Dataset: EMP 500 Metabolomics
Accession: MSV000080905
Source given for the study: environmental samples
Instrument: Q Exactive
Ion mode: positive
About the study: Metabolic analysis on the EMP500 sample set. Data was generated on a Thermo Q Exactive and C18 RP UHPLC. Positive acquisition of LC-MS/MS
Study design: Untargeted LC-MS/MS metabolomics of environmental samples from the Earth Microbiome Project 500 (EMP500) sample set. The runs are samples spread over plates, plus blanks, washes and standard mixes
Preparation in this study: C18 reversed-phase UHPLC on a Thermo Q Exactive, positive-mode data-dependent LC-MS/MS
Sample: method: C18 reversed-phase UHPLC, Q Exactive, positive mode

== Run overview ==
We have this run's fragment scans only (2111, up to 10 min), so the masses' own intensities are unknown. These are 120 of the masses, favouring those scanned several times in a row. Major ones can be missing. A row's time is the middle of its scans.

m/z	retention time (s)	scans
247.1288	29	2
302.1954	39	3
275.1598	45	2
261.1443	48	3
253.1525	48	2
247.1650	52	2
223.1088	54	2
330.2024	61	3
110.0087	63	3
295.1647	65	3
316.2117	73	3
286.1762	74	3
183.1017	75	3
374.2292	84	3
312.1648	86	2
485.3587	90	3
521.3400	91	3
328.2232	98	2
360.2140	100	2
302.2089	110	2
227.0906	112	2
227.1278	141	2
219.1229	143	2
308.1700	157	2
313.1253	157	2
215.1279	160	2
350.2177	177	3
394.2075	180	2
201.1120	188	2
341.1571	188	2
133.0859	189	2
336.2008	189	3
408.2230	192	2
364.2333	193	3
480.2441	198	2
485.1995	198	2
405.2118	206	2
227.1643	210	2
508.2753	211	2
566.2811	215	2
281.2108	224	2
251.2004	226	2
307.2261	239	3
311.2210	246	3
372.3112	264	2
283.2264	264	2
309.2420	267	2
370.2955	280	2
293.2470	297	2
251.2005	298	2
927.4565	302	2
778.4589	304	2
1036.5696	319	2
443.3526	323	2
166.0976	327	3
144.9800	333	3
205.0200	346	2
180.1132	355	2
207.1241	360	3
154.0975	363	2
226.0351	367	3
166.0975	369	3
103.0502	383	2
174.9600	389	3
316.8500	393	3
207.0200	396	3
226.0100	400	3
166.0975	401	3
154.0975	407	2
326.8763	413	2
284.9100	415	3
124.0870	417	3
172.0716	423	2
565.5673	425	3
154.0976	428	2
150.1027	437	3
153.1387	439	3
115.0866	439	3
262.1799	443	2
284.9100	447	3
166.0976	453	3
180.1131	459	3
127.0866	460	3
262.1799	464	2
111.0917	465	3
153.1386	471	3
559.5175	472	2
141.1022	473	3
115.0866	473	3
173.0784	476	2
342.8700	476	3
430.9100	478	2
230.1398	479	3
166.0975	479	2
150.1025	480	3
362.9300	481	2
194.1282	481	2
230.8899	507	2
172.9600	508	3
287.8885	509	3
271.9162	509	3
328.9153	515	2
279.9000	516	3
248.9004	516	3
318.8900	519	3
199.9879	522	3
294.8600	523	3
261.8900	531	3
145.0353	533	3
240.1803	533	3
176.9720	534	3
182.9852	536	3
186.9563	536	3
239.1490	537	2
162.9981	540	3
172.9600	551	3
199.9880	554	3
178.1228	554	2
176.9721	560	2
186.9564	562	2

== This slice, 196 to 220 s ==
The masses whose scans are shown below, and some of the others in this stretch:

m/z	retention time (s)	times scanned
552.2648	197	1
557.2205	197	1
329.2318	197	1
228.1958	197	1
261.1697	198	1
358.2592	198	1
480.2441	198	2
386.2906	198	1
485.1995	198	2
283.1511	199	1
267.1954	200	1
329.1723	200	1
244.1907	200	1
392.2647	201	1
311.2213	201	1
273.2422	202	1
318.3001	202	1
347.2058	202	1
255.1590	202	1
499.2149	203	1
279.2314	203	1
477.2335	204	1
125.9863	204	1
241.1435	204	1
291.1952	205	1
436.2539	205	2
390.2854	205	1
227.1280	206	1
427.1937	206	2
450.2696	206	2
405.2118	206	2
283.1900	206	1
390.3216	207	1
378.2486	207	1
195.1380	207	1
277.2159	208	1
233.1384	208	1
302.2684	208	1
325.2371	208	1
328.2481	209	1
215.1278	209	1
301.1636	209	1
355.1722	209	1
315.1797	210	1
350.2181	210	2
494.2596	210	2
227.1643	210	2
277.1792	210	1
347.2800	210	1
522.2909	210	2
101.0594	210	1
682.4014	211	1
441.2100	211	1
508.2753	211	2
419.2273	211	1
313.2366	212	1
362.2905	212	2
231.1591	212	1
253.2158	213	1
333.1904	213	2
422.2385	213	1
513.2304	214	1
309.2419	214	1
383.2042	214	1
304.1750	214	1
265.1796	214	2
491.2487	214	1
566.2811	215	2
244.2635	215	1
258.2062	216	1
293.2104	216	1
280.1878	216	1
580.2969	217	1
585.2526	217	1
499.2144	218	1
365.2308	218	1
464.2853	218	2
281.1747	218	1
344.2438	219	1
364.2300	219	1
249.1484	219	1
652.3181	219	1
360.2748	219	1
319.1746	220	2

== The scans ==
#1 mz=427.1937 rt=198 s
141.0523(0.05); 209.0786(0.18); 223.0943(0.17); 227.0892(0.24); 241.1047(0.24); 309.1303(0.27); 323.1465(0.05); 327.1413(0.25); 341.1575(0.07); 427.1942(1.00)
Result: Ion C19H32NaO9+, likely [M+Na]+ of C19H32O9; structure open. Estimated probability 0.99.
Fragment ions:
- 427.1942 C19H32NaO9+ precursor
- 341.1575 C15H26NaO7+
- 327.1413 C14H24NaO7+
- 323.1465 C15H24NaO6+
- 309.1303 C14H22NaO6+
- 241.1047 C10H18NaO5+
- 227.0892 C9H16NaO5+
- 223.0943 C10H16NaO4+
- 209.0786 C9H14NaO4+
- 141.0523 C5H10NaO3+

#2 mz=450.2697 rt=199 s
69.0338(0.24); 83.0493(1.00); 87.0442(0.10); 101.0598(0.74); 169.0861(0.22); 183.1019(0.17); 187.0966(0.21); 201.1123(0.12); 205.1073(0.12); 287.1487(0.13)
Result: Ion C21H40NO9+, likely [M+NH4]+ of C21H36O9; structure open. Estimated probability 0.88.
Fragment ions:
- 287.1487 C14H23O6+
- 205.1073 C9H17O5+
- 201.1123 C10H17O4+
- 187.0966 C9H15O4+
- 183.1019 C10H15O3+
- 169.0861 C9H13O3+
- 101.0598 C5H9O2+
- 87.0442 C4H7O2+
- 83.0493 C5H7O+
- 69.0338 C4H5O+

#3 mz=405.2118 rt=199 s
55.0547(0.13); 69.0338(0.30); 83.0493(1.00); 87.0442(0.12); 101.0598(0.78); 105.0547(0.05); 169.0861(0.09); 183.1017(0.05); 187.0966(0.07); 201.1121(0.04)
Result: Elutes with scan 1, and the two masses fit one molecule, C19H32O9, as [M+Na]+ there and [M+H]+ here. That would make the ion C19H33O9+.
Fragment ions:
- 187.0966 C9H15O4+
- 183.1017 C10H15O3+
- 169.0861 C9H13O3+
- 105.0547 C4H9O3+
- 101.0598 C5H9O2+
- 87.0442 C4H7O2+
- 83.0493 C5H7O+
- 69.0338 C4H5O+
- 55.0547 C4H7+

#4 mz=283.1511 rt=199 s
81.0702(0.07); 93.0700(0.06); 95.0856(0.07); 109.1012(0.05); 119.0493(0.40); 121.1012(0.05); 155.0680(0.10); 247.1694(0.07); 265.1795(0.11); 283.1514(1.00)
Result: Ion C13H24NaO5+, likely [M+Na]+ of C13H24O5; structure open. This ion alone may not settle the call. Estimated probability 0.75.
Fragment ions:
- 283.1514 C13H24NaO5+ precursor
- 155.0680 C6H12NaO3+
- 121.1012 C9H13+
- 119.0493 C8H7O+
- 109.1012 C8H13+
- 95.0856 C7H11+
- 93.0700 C7H9+
- 81.0702 C6H9+

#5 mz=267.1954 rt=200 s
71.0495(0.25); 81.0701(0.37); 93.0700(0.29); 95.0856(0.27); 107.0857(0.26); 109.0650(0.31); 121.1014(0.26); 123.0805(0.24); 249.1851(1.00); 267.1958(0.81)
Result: The ion is C16H27O3+. Estimated probability 1.00.
Fragment ions:
- 267.1958 C16H27O3+ precursor
- 249.1851 C16H25O2+
- 123.0805 C8H11O+
- 121.1014 C9H13+
- 109.0650 C7H9O+
- 107.0857 C8H11+
- 95.0856 C7H11+
- 93.0700 C7H9+
- 81.0701 C6H9+
- 71.0495 C4H7O+

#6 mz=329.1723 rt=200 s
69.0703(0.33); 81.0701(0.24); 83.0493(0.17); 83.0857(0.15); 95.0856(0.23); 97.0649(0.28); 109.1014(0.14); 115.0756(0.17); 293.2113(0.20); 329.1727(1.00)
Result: The ion is C18H26NaO4+. This ion alone may not settle the call. Estimated probability 0.93.
Fragment ions:
- 329.1727 C18H26NaO4+ precursor
- 115.0756 C6H11O2+
- 109.1014 C8H13+
- 97.0649 C6H9O+
- 95.0856 C7H11+
- 83.0857 C6H11+
- 83.0493 C5H7O+
- 81.0701 C6H9+
- 69.0703 C5H9+

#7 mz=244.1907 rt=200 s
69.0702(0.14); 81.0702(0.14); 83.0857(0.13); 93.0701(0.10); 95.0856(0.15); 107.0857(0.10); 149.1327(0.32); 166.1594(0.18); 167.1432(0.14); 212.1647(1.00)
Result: Ion C13H26NO3+, likely [M+H]+ of C13H25NO3; structure open. Estimated probability 0.96. Class: Fatty Acyls.
Fragment ions:
- 212.1647 C12H22NO2+
- 167.1432 C11H19O+
- 166.1594 C11H20N+
- 149.1327 C11H17+
- 107.0857 C8H11+
- 95.0856 C7H11+
- 93.0701 C7H9+
- 83.0857 C6H11+
- 81.0702 C6H9+
- 69.0702 C5H9+

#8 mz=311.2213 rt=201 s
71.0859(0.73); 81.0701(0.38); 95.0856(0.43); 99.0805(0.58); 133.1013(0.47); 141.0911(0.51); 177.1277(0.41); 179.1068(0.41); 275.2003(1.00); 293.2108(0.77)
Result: The ion is C18H31O4+. Estimated probability 1.00.
Fragment ions:
- 293.2108 C18H29O3+
- 275.2003 C18H27O2+
- 179.1068 C11H15O2+
- 177.1277 C12H17O+
- 141.0911 C8H13O2+
- 133.1013 C10H13+
- 99.0805 C6H11O+
- 95.0856 C7H11+
- 81.0701 C6H9+
- 71.0859 C5H11+

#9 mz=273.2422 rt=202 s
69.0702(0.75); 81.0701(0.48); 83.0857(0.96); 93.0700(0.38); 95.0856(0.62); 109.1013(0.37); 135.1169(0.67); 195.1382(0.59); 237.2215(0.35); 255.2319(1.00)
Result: Ion C16H33O3+, likely [M+H]+ of C16H32O3; structure open. Estimated probability 0.97. Class: Fatty Acyls.
Fragment ions:
- 255.2319 C16H31O2+
- 237.2215 C16H29O+
- 135.1169 C10H15+
- 109.1013 C8H13+
- 95.0856 C7H11+
- 93.0700 C7H9+
- 83.0857 C6H11+
- 81.0701 C6H9+
- 69.0702 C5H9+

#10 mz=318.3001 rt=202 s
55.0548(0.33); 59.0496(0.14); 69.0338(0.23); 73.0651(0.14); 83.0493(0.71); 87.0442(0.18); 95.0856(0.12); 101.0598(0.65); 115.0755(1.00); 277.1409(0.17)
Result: Best ion formula, uncertain: C18H40NO3+. Estimated probability 0.63.
Fragment ions:
- 115.0755 C6H11O2+
- 101.0598 C5H9O2+
- 95.0856 C7H11+
- 87.0442 C4H7O2+
- 83.0493 C5H7O+
- 73.0651 C4H9O+
- 69.0338 C4H5O+
- 59.0496 C3H7O+
- 55.0548 C4H7+

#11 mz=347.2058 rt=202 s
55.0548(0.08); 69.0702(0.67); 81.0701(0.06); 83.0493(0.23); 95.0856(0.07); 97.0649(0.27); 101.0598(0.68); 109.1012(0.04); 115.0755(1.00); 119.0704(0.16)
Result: Ion C17H31O7+, likely [M+H]+ of C17H30O7; structure open. Estimated probability 0.97.
Fragment ions:
- 119.0704 C5H11O3+
- 115.0755 C6H11O2+
- 101.0598 C5H9O2+
- 97.0649 C6H9O+
- 95.0856 C7H11+
- 83.0493 C5H7O+
- 81.0701 C6H9+
- 69.0702 C5H9+
- 55.0548 C4H7+

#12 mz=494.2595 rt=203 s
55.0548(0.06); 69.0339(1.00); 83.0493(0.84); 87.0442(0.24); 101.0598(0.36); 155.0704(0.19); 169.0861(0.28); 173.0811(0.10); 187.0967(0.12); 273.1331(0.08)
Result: Ion C22H40NO11+, likely [M+NH4]+ of C22H36O11; structure open. Estimated probability 0.99. Class: Carboxylic acids and derivatives.
Fragment ions:
- 273.1331 C13H21O6+
- 187.0967 C9H15O4+
- 173.0811 C8H13O4+
- 169.0861 C9H13O3+
- 155.0704 C8H11O3+
- 101.0598 C5H9O2+
- 87.0442 C4H7O2+
- 83.0493 C5H7O+
- 69.0339 C4H5O+
- 55.0548 C4H7+

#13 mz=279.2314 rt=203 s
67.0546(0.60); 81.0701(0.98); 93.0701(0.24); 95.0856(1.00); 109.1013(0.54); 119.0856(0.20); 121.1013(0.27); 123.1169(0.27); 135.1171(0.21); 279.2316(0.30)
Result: The ion is C18H31O2+. Estimated probability 1.00. Class: Fatty Acyls.
Fragment ions:
- 279.2316 C18H31O2+ precursor
- 135.1171 C10H15+
- 123.1169 C9H15+
- 121.1013 C9H13+
- 119.0856 C9H11+
- 109.1013 C8H13+
- 95.0856 C7H11+
- 93.0701 C7H9+
- 81.0701 C6H9+
- 67.0546 C5H7+

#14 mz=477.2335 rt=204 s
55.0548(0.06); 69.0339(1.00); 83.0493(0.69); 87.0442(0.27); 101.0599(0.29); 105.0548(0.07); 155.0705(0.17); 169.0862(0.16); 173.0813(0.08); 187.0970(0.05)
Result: Ion C22H37O11+, likely [M+H]+ of C22H36O11; structure open. Estimated probability 0.90.
Fragment ions:
- 187.0970 C9H15O4+
- 173.0813 C8H13O4+
- 169.0862 C9H13O3+
- 155.0705 C8H11O3+
- 105.0548 C4H9O3+
- 101.0599 C5H9O2+
- 87.0442 C4H7O2+
- 83.0493 C5H7O+
- 69.0339 C4H5O+
- 55.0548 C4H7+

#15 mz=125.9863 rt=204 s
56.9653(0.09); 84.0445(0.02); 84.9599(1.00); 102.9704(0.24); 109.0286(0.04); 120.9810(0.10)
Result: Probably not a sample metabolite as such: calcium adduct ion, CaC3H4NO2+. Estimated probability 0.65.

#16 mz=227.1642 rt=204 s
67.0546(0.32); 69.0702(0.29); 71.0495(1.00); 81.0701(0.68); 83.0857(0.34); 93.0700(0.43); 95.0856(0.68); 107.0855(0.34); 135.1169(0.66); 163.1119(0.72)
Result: The ion is C13H23O3+. Estimated probability 1.00.
Fragment ions:
- 163.1119 C11H15O+
- 135.1169 C10H15+
- 107.0855 C8H11+
- 95.0856 C7H11+
- 93.0700 C7H9+
- 83.0857 C6H11+
- 81.0701 C6H9+
- 71.0495 C4H7O+
- 69.0702 C5H9+
- 67.0546 C5H7+

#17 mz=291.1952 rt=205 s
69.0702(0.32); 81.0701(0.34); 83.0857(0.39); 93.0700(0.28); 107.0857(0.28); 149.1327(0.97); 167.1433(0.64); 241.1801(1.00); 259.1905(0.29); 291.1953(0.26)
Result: The ion is C18H27O3+. Estimated probability 0.99.
Fragment ions:
- 291.1953 C18H27O3+ precursor
- 241.1801 C14H25O3+
- 167.1433 C11H19O+
- 149.1327 C11H17+
- 107.0857 C8H11+
- 93.0700 C7H9+
- 83.0857 C6H11+
- 81.0701 C6H9+
- 69.0702 C5H9+

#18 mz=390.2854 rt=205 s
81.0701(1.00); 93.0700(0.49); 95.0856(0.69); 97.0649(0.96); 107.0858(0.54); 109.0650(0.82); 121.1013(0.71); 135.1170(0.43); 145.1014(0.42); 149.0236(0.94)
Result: Ion C20H40NO6+, likely [M+NH4]+ of C20H36O6; structure open. Estimated probability 0.86.
Fragment ions:
- 149.0236 C8H5O3+
- 145.1014 C11H13+
- 135.1170 C10H15+
- 121.1013 C9H13+
- 109.0650 C7H9O+
- 107.0858 C8H11+
- 97.0649 C6H9O+
- 95.0856 C7H11+
- 93.0700 C7H9+
- 81.0701 C6H9+

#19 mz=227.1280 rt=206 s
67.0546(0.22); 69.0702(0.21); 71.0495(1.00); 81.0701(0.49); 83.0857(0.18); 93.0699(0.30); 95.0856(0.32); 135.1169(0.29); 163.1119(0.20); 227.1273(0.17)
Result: The ion is C12H19O4+. Estimated probability 0.91.
Fragment ions:
- 227.1273 C12H19O4+ precursor
- 163.1119 C11H15O+
- 135.1169 C10H15+
- 95.0856 C7H11+
- 93.0699 C7H9+
- 83.0857 C6H11+
- 81.0701 C6H9+
- 71.0495 C4H7O+
- 69.0702 C5H9+
- 67.0546 C5H7+

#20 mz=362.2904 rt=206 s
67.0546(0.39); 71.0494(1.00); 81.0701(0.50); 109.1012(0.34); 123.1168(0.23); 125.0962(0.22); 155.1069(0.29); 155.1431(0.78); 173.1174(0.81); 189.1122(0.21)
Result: Tentatively the lipid FA 19:1;O3 (C19H36O5, [M+NH4]+). Estimated probability 0.65.
Fragment ions:
- 189.1122 C9H17O4+
- 173.1174 C9H17O3+
- 155.1431 C10H19O+
- 155.1069 C9H15O2+
- 125.0962 C8H13O+
- 123.1168 C9H15+
- 109.1012 C8H13+
- 81.0701 C6H9+
- 71.0494 C4H7O+
- 67.0546 C5H7+

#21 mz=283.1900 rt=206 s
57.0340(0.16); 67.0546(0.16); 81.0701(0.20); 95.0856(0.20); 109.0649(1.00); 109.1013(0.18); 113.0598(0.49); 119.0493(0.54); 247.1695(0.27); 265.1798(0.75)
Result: Ion C16H27O4+, likely [M+H]+ of C16H26O4; structure open. Estimated probability 0.78.
Fragment ions:
- 265.1798 C16H25O3+
- 247.1695 C16H23O2+
- 119.0493 C8H7O+
- 113.0598 C6H9O2+
- 109.1013 C8H13+
- 109.0649 C7H9O+
- 95.0856 C7H11+
- 81.0701 C6H9+
- 67.0546 C5H7+
- 57.0340 C3H5O+

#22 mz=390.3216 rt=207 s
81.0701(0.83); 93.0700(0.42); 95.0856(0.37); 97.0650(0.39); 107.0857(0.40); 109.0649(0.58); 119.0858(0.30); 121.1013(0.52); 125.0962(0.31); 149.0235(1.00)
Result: Ion C21H44NO5+, likely [M+NH4]+ of C21H40O5; structure open. Estimated probability 0.75.
Fragment ions:
- 125.0962 C8H13O+
- 121.1013 C9H13+
- 119.0858 C9H11+
- 109.0649 C7H9O+
- 107.0857 C8H11+
- 97.0650 C6H9O+
- 95.0856 C7H11+
- 93.0700 C7H9+
- 81.0701 C6H9+

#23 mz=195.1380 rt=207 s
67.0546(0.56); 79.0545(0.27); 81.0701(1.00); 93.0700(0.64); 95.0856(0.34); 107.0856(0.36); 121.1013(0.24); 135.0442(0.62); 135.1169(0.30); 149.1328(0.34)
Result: The ion is C12H19O2+. Estimated probability 1.00.
Fragment ions:
- 149.1328 C11H17+
- 135.1169 C10H15+
- 121.1013 C9H13+
- 107.0856 C8H11+
- 95.0856 C7H11+
- 93.0700 C7H9+
- 81.0701 C6H9+
- 79.0545 C6H7+
- 67.0546 C5H7+

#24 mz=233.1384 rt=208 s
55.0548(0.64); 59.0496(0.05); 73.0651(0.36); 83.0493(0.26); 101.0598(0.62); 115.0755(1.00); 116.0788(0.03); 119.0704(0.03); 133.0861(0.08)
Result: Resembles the [M+H]+ spectrum of Ethylene glycol diglycidyl ether (C(COCC1CO1)OCC1CO1, m/z 175.0965); the precursor differs by +C3H6O. 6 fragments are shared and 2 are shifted. Ion C11H21O5+, neutral C11H20O5. The link is tentative.
Fragment ions:
- 133.0861 C6H13O3+
- 119.0704 C5H11O3+
- 115.0755 C6H11O2+
- 101.0598 C5H9O2+
- 83.0493 C5H7O+
- 73.0651 C4H9O+
- 59.0496 C3H7O+
- 55.0548 C4H7+

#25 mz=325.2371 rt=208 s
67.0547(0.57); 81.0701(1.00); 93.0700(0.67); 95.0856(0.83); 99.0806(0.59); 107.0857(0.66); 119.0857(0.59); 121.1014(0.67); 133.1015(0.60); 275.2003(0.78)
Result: The ion is C19H33O4+. Estimated probability 1.00.
Fragment ions:
- 275.2003 C18H27O2+
- 133.1015 C10H13+
- 121.1014 C9H13+
- 119.0857 C9H11+
- 107.0857 C8H11+
- 99.0806 C6H11O+
- 95.0856 C7H11+
- 93.0700 C7H9+
- 81.0701 C6H9+
- 67.0547 C5H7+

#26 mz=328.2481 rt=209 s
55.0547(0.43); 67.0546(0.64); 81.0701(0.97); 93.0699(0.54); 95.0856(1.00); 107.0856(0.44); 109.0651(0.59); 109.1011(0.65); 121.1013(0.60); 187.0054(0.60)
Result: The ion is C18H34NO4+. Estimated probability 0.97.
Fragment ions:
- 121.1013 C9H13+
- 109.1011 C8H13+
- 109.0651 C7H9O+
- 107.0856 C8H11+
- 95.0856 C7H11+
- 93.0699 C7H9+
- 81.0701 C6H9+
- 67.0546 C5H7+
- 55.0547 C4H7+

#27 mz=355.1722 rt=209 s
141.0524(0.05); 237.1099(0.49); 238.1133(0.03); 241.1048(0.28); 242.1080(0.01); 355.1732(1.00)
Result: Ion C16H28NaO7+, likely [M+Na]+ of C16H28O7; structure open. Estimated probability 0.98.
Structure candidates for C16H28O7 [M+Na]+, most likely first:
- COC(=O)C(OC(=O)C(OC(=O)C(O)C(C)C)C(C)C)C(C)C: 9%
- CCCCC(O)C(=O)OC(=O)C(CCC)OC(=O)C(O)C(C)C: 3%
- none of these: 88%
Fragment ions:
- 355.1732 C16H28NaO7+ precursor
- 241.1048 C10H18NaO5+
- 237.1099 C11H18NaO4+
- 141.0524 C5H10NaO3+

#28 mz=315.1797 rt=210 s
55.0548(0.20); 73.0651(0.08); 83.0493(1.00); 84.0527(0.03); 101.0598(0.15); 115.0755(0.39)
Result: The ion is C16H27O6+. This ion alone may not settle the call. Estimated probability 0.93.
Fragment ions:
- 115.0755 C6H11O2+
- 101.0598 C5H9O2+
- 83.0493 C5H7O+
- 73.0651 C4H9O+
- 55.0548 C4H7+

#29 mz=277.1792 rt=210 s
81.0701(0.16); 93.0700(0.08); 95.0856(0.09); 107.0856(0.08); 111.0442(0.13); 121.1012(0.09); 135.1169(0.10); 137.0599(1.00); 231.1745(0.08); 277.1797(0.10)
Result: The ion is C17H25O3+. Estimated probability 1.00.
Fragment ions:
- 277.1797 C17H25O3+ precursor
- 231.1745 C16H23O+
- 137.0599 C8H9O2+
- 135.1169 C10H15+
- 121.1012 C9H13+
- 111.0442 C6H7O2+
- 107.0856 C8H11+
- 95.0856 C7H11+
- 93.0700 C7H9+
- 81.0701 C6H9+

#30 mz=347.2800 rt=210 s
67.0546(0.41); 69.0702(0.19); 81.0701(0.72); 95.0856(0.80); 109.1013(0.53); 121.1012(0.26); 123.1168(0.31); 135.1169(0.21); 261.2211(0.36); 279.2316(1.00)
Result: Ion C19H39O5+, likely [M+H]+ of C19H38O5; structure open. Estimated probability 0.99. Class: Fatty Acyls.
Structure candidates for C19H38O5 [M+H]+, most likely first:
- methyl 9,10,18-trihydroxyoctadecanoate, COC(=O)CCCCCCCC(O)C(O)CCCCCCCCO: 4%
- 9,18-dihydroxy-10-methoxyoctadecanoic acid, COC(CCCCCCCCO)C(O)CCCCCCCC(=O)O: 4%
- 10,18-dihydroxy-9-methoxyoctadecanoic acid, COC(CCCCCCCC(=O)O)C(O)CCCCCCCCO: 4%
- none of these: 88%
Fragment ions:
- 279.2316 C18H31O2+
- 261.2211 C18H29O+
- 135.1169 C10H15+
- 123.1168 C9H15+
- 121.1012 C9H13+
- 109.1013 C8H13+
- 95.0856 C7H11+
- 81.0701 C6H9+
- 69.0702 C5H9+
- 67.0546 C5H7+

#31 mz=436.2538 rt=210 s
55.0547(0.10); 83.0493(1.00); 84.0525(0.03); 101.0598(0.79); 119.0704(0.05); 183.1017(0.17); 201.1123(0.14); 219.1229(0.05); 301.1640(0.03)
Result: Ion C20H38NO9+, likely [M+NH4]+ of C20H34O9; structure open. Estimated probability 0.99.
Fragment ions:
- 219.1229 C10H19O5+
- 201.1123 C10H17O4+
- 183.1017 C10H15O3+
- 119.0704 C5H11O3+
- 101.0598 C5H9O2+
- 83.0493 C5H7O+
- 55.0547 C4H7+

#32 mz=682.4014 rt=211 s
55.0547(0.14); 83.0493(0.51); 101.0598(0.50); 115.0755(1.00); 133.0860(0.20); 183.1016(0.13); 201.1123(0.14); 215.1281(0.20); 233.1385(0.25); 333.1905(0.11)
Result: Tentative formulas, best first: C32H60NO14+, score 0.27. Low-mass fragments fit 55.0547 C4H7+.

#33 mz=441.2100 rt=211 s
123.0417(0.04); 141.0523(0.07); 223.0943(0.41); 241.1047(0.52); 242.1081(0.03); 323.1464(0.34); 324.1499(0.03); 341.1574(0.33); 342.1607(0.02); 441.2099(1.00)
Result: Ion C20H34NaO9+, likely [M+Na]+ of C20H34O9; structure open. Estimated probability 0.98.
Fragment ions:
- 441.2099 C20H34NaO9+ precursor
- 341.1574 C15H26NaO7+
- 323.1464 C15H24NaO6+
- 241.1047 C10H18NaO5+
- 223.0943 C10H16NaO4+
- 141.0523 C5H10NaO3+
- 123.0417 C5H8NaO2+

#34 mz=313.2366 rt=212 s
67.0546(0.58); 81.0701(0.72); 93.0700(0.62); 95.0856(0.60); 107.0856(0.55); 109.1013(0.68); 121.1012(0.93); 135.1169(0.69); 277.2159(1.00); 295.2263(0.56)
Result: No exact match. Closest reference: FA 18:2;O3 ([M+H-H2O]+ 311.2217), shifted by +2.0157 (+H2). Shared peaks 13, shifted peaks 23. That gives C18H33O4+. Most simply two more hydrogens (a reduced form), position undetermined. The scaffold is a hypothesis.
Fragment ions:
- 295.2263 C18H31O3+
- 277.2159 C18H29O2+
- 135.1169 C10H15+
- 121.1012 C9H13+
- 109.1013 C8H13+
- 107.0856 C8H11+
- 95.0856 C7H11+
- 93.0700 C7H9+
- 81.0701 C6H9+
- 67.0546 C5H7+

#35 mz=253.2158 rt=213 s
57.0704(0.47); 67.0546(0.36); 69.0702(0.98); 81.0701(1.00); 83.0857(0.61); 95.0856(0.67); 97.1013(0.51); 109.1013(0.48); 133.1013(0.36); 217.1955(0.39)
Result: The ion is C16H29O2+. Estimated probability 1.00. Class: Fatty Acyls.
Fragment ions:
- 217.1955 C16H25+
- 133.1013 C10H13+
- 109.1013 C8H13+
- 97.1013 C7H13+
- 95.0856 C7H11+
- 83.0857 C6H11+
- 81.0701 C6H9+
- 69.0702 C5H9+
- 67.0546 C5H7+
- 57.0704 C4H9+

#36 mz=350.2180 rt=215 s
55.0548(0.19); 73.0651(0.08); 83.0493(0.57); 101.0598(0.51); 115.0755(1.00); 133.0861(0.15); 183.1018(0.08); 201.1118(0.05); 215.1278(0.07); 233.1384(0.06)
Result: Elutes with scan 27, and together they fit one molecule, C16H28O7, as [M+Na]+ there and [M+NH4]+ here. So this ion is probably C16H32NO7+.
Fragment ions:
- 233.1384 C11H21O5+
- 215.1278 C11H19O4+
- 201.1118 C10H17O4+
- 183.1018 C10H15O3+
- 133.0861 C6H13O3+
- 115.0755 C6H11O2+
- 101.0598 C5H9O2+
- 83.0493 C5H7O+
- 73.0651 C4H9O+
- 55.0548 C4H7+

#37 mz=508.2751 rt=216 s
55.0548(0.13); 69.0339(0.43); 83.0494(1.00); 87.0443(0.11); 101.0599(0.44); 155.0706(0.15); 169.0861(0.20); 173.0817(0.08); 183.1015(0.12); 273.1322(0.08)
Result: Ion C23H42NO11+, likely [M+NH4]+ of C23H38O11; structure open. Estimated probability 0.93. Class: Carboxylic acids and derivatives.
Fragment ions:
- 273.1322 C13H21O6+
- 183.1015 C10H15O3+
- 173.0817 C8H13O4+
- 169.0861 C9H13O3+
- 155.0706 C8H11O3+
- 101.0599 C5H9O2+
- 87.0443 C4H7O2+
- 83.0494 C5H7O+
- 69.0339 C4H5O+
- 55.0548 C4H7+

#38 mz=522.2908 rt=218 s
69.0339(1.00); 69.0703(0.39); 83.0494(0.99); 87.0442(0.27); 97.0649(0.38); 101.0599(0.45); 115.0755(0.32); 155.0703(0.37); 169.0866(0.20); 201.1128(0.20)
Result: Ion C24H44NO11+, likely [M+NH4]+ of C24H40O11; structure open. Estimated probability 0.93. Class: Carboxylic acids and derivatives.
Fragment ions:
- 201.1128 C10H17O4+
- 169.0866 C9H13O3+
- 155.0703 C8H11O3+
- 115.0755 C6H11O2+
- 101.0599 C5H9O2+
- 97.0649 C6H9O+
- 87.0442 C4H7O2+
- 83.0494 C5H7O+
- 69.0703 C5H9+
- 69.0339 C4H5O+

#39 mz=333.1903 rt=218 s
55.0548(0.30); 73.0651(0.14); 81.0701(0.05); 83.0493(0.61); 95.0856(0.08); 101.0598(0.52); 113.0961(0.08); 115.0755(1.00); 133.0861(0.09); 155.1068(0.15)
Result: Comes out with scan 27, and together they fit one molecule, C16H28O7, as [M+Na]+ there and [M+H]+ here. That would make the ion C16H29O7+.
Fragment ions:
- 155.1068 C9H15O2+
- 133.0861 C6H13O3+
- 115.0755 C6H11O2+
- 113.0961 C7H13O+
- 101.0598 C5H9O2+
- 95.0856 C7H11+
- 83.0493 C5H7O+
- 81.0701 C6H9+
- 73.0651 C4H9O+
- 55.0548 C4H7+

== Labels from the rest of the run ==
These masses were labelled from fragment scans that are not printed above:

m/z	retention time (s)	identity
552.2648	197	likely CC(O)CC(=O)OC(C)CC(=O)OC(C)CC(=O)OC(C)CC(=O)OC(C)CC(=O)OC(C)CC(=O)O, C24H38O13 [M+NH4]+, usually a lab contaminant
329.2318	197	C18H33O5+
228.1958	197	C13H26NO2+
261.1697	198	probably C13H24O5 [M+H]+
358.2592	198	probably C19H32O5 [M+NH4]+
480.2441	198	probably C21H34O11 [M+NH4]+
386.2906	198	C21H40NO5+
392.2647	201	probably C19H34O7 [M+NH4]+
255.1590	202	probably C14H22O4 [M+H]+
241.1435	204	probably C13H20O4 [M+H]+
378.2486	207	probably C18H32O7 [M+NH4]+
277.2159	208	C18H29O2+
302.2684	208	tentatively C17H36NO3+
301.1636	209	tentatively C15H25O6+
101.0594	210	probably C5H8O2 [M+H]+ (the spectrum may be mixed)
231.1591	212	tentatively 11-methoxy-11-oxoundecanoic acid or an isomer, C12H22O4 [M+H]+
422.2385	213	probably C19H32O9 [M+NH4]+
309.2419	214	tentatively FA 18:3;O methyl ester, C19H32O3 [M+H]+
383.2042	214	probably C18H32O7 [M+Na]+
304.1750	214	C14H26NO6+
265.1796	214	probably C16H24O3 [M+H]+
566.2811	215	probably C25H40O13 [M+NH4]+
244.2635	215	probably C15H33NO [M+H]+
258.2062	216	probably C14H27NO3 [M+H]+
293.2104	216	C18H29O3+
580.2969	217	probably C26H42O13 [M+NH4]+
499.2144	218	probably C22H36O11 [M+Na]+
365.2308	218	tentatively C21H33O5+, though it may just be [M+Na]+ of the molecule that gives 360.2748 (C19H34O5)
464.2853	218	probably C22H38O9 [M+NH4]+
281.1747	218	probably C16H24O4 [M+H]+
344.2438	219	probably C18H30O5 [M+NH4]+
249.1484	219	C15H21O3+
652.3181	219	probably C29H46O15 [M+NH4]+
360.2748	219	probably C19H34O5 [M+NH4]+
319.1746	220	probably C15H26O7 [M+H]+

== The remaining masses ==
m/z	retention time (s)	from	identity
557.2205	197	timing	probably [M+Na]+ of the molecule that gives 552.2648 (C24H38O13), usually a lab contaminant
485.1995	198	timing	probably [M+Na]+ of the molecule that gives 480.2441 (C21H34O11)
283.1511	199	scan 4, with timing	probably [M+Na]+ of the molecule that gives 261.1697 (C13H24O5)
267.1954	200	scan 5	C16H27O3+
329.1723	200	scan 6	probably C18H26NaO4+
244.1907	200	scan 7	probably C13H25NO3 [M+H]+
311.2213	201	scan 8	C18H31O4+
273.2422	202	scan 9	probably C16H32O3 [M+H]+
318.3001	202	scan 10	tentatively C18H40NO3+
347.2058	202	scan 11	probably C17H30O7 [M+H]+
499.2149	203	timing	probably [M+Na]+ of the molecule that gives 477.2335 (C22H36O11)
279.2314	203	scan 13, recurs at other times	C18H31O2+ (perhaps background, or a peak's tail)
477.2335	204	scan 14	probably C22H36O11 [M+H]+
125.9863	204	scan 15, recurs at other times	probably a calcium adduct ion (perhaps background, or a peak's tail)
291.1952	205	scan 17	C18H27O3+
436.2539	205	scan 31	probably C20H34O9 [M+NH4]+
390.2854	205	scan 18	probably C20H36O6 [M+NH4]+
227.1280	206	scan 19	C12H19O4+
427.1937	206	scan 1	probably C19H32O9 [M+Na]+
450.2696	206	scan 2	probably C21H36O9 [M+NH4]+
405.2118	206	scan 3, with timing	probably [M+H]+ of the molecule that gives 427.1937 (C19H32O9)
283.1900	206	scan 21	probably C16H26O4 [M+H]+
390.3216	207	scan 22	probably C21H40O5 [M+NH4]+
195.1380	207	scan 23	C12H19O2+
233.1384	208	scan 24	probably C11H20O5 [M+H]+
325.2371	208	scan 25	C19H33O4+
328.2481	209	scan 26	C18H34NO4+
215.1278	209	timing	probably [M+H-H2O]+ of the molecule that gives 233.1384 (C11H20O5)
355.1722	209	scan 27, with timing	probably [M+Na]+ of the molecule that gives 333.1904 (C16H28O7)
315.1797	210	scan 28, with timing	probably [M+H-H2O]+ of the molecule that gives 333.1904 (C16H28O7)
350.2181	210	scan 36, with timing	probably [M+NH4]+ of the molecule that gives 333.1904 (C16H28O7)
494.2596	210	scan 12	probably C22H36O11 [M+NH4]+
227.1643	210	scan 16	C13H23O3+
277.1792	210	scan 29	C17H25O3+
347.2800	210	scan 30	probably C19H38O5 [M+H]+
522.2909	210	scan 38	probably C24H40O11 [M+NH4]+
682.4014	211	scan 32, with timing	probably [2M+NH4]+ of the molecule that gives 333.1904 (C16H28O7)
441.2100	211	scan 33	probably C20H34O9 [M+Na]+
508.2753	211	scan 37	probably C23H38O11 [M+NH4]+
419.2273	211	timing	probably [M+H]+ of the molecule that gives 441.2100 (C20H34O9)
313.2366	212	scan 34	C18H33O4+
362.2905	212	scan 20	tentatively FA 19:1;O3, C19H36O5 [M+NH4]+
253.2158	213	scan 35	C16H29O2+
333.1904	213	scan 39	probably C16H28O7 [M+H]+
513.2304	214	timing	probably [M+Na]+ of the molecule that gives 508.2753 (C23H38O11)
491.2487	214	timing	probably [M+H]+ of the molecule that gives 508.2753 (C23H38O11)
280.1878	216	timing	probably [M+Na]+ of the molecule that gives 258.2062 (C14H27NO3)
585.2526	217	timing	probably [M+Na]+ of the molecule that gives 580.2969 (C26H42O13)
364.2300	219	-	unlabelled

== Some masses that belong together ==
- At 197 s, 2 masses probably come from one molecule, likely CC(O)CC(=O)OC(C)CC(=O)OC(C)CC(=O)OC(C)CC(=O)OC(C)CC(=O)OC(C)CC(=O)O (C24H38O13), usually a lab contaminant: 552.2648 [M+NH4]+ and 557.2205 [M+Na]+.
- At 198 s, 2 masses probably come from one molecule, C13H24O5: 261.1697 [M+H]+ and 283.1511 [M+Na]+.
- At 198 s, 2 masses probably come from one molecule, C21H34O11: 480.2441 [M+NH4]+ and 485.1995 [M+Na]+.
- At 204 s, 2 masses probably come from one molecule, C22H36O11: 477.2335 [M+H]+ and 499.2149 [M+Na]+.
- At 206 s, 2 masses probably come from one molecule, C19H32O9: 427.1937 [M+Na]+ and 405.2118 [M+H]+.
- At 208 s, 2 masses probably come from one molecule, C11H20O5: 233.1384 [M+H]+ and 215.1278 [M+H-H2O]+.
- At 211 s, 2 masses probably come from one molecule, C20H34O9: 441.2100 [M+Na]+ and 419.2273 [M+H]+.
- At 211 s, 3 masses probably come from one molecule, C23H38O11: 508.2753 [M+NH4]+, 491.2487 [M+H]+ and 513.2304 [M+Na]+.
- At 213 s, 5 masses probably come from one molecule, C16H28O7: 333.1904 [M+H]+, 355.1722 [M+Na]+, 350.2181 [M+NH4]+, 315.1797 [M+H-H2O]+ and 682.4014 [2M+NH4]+.
- At 216 s, 2 masses probably come from one molecule, C14H27NO3: 258.2062 [M+H]+ and 280.1878 [M+Na]+.
- At 217 s, 2 masses probably come from one molecule, C26H42O13: 580.2969 [M+NH4]+ and 585.2526 [M+Na]+.